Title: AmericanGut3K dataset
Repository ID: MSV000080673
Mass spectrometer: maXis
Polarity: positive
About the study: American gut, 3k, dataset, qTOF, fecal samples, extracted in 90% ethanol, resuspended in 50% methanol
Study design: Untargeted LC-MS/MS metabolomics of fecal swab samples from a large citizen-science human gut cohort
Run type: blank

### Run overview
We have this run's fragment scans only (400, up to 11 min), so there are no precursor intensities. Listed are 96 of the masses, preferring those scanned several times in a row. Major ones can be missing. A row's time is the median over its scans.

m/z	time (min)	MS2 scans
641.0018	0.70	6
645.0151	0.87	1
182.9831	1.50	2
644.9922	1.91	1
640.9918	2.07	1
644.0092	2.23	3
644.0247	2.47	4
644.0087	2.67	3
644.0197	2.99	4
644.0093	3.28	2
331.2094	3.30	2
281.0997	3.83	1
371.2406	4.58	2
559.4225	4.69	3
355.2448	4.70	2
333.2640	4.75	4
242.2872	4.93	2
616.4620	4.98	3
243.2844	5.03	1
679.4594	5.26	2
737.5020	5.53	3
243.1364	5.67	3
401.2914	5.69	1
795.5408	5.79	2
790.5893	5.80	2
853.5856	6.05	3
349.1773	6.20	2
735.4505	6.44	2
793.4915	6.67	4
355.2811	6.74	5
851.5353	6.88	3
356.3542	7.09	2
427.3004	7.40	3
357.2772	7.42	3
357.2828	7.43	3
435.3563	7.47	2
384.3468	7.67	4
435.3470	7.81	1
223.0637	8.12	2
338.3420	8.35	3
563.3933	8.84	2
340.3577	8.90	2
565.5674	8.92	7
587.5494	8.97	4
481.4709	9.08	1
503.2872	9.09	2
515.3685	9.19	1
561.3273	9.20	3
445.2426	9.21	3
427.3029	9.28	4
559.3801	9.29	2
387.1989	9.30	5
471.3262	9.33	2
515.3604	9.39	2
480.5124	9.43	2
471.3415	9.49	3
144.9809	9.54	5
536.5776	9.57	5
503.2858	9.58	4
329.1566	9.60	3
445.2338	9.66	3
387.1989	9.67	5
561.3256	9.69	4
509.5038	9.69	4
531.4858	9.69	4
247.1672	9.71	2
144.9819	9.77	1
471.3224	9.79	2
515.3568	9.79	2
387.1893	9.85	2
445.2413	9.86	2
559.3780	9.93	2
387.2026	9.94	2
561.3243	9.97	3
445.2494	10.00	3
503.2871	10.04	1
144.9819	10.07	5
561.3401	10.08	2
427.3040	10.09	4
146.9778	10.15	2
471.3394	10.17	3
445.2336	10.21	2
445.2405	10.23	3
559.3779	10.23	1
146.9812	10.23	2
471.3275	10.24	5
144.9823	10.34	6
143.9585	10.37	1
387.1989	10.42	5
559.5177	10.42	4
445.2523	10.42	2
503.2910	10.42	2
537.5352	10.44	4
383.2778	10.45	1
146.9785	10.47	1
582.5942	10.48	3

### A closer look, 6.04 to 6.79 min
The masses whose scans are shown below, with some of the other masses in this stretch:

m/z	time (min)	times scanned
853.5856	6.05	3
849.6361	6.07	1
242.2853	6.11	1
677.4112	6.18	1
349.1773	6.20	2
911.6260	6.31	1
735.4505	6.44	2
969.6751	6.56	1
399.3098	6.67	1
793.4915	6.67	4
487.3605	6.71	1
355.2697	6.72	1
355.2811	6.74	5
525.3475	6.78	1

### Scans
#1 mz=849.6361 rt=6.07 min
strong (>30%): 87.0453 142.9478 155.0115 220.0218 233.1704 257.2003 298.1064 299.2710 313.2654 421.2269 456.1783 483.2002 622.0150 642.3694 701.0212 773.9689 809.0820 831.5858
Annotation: Ion formula probably C42H90NO15+. What was isolated is the M+1 isotope of that ion.

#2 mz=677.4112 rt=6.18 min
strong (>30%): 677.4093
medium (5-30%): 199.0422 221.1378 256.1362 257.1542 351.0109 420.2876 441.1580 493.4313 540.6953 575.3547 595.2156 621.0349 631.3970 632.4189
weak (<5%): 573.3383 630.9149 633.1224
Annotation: Ion formula probably C34H61O13+. A better scan would help confirm this.

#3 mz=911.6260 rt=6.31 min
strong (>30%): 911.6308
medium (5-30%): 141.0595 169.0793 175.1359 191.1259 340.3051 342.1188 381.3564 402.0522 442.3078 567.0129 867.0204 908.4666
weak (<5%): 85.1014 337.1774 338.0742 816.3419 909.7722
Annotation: Ion formula C45H92NaO16+; adduct and structure open. Another ion of the same compound would help confirm this.

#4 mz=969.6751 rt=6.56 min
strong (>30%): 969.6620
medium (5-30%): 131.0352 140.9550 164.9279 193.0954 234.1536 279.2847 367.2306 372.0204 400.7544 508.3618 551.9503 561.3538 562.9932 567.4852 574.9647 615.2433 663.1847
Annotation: Ion formula probably C48H98NaO17+. Another ion of the same compound would help confirm this.

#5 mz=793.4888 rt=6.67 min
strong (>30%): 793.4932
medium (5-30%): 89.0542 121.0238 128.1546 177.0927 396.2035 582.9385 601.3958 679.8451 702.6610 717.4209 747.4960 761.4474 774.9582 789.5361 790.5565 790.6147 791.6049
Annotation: Ion formula probably C38H74NaO15+. Another ion of the same compound would help confirm this.

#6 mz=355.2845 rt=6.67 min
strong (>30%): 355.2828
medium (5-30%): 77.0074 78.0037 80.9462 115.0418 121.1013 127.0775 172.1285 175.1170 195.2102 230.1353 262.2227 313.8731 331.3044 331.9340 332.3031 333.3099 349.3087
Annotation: Ion formula probably C21H39O4+. A better scan would help confirm this.

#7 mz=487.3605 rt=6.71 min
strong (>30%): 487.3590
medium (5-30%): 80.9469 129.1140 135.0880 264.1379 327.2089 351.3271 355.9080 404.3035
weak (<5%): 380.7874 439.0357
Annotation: Ion formula probably C25H52NaO7+. Another ion of the same compound would help confirm this.

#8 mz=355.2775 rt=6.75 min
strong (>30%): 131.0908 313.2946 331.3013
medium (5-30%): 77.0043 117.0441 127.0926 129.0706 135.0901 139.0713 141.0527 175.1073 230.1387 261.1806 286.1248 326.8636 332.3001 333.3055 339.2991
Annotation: Low-mass fragments fit 129.0706 C10H9+, 117.0441 C7H5N2+.

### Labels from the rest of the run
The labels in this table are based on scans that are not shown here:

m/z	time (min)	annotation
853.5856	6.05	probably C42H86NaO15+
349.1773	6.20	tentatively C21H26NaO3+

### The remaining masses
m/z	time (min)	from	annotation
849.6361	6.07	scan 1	perhaps an isotope peak of C42H90NO15+
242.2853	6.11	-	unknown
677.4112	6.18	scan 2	tentatively C34H61O13+
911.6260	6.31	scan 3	probably C45H92NaO16+
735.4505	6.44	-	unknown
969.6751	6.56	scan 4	tentatively C48H98NaO17+
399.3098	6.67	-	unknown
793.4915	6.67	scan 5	tentatively C38H74NaO15+
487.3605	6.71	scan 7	tentatively C25H52NaO7+
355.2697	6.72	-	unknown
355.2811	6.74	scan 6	tentatively C21H39O4+
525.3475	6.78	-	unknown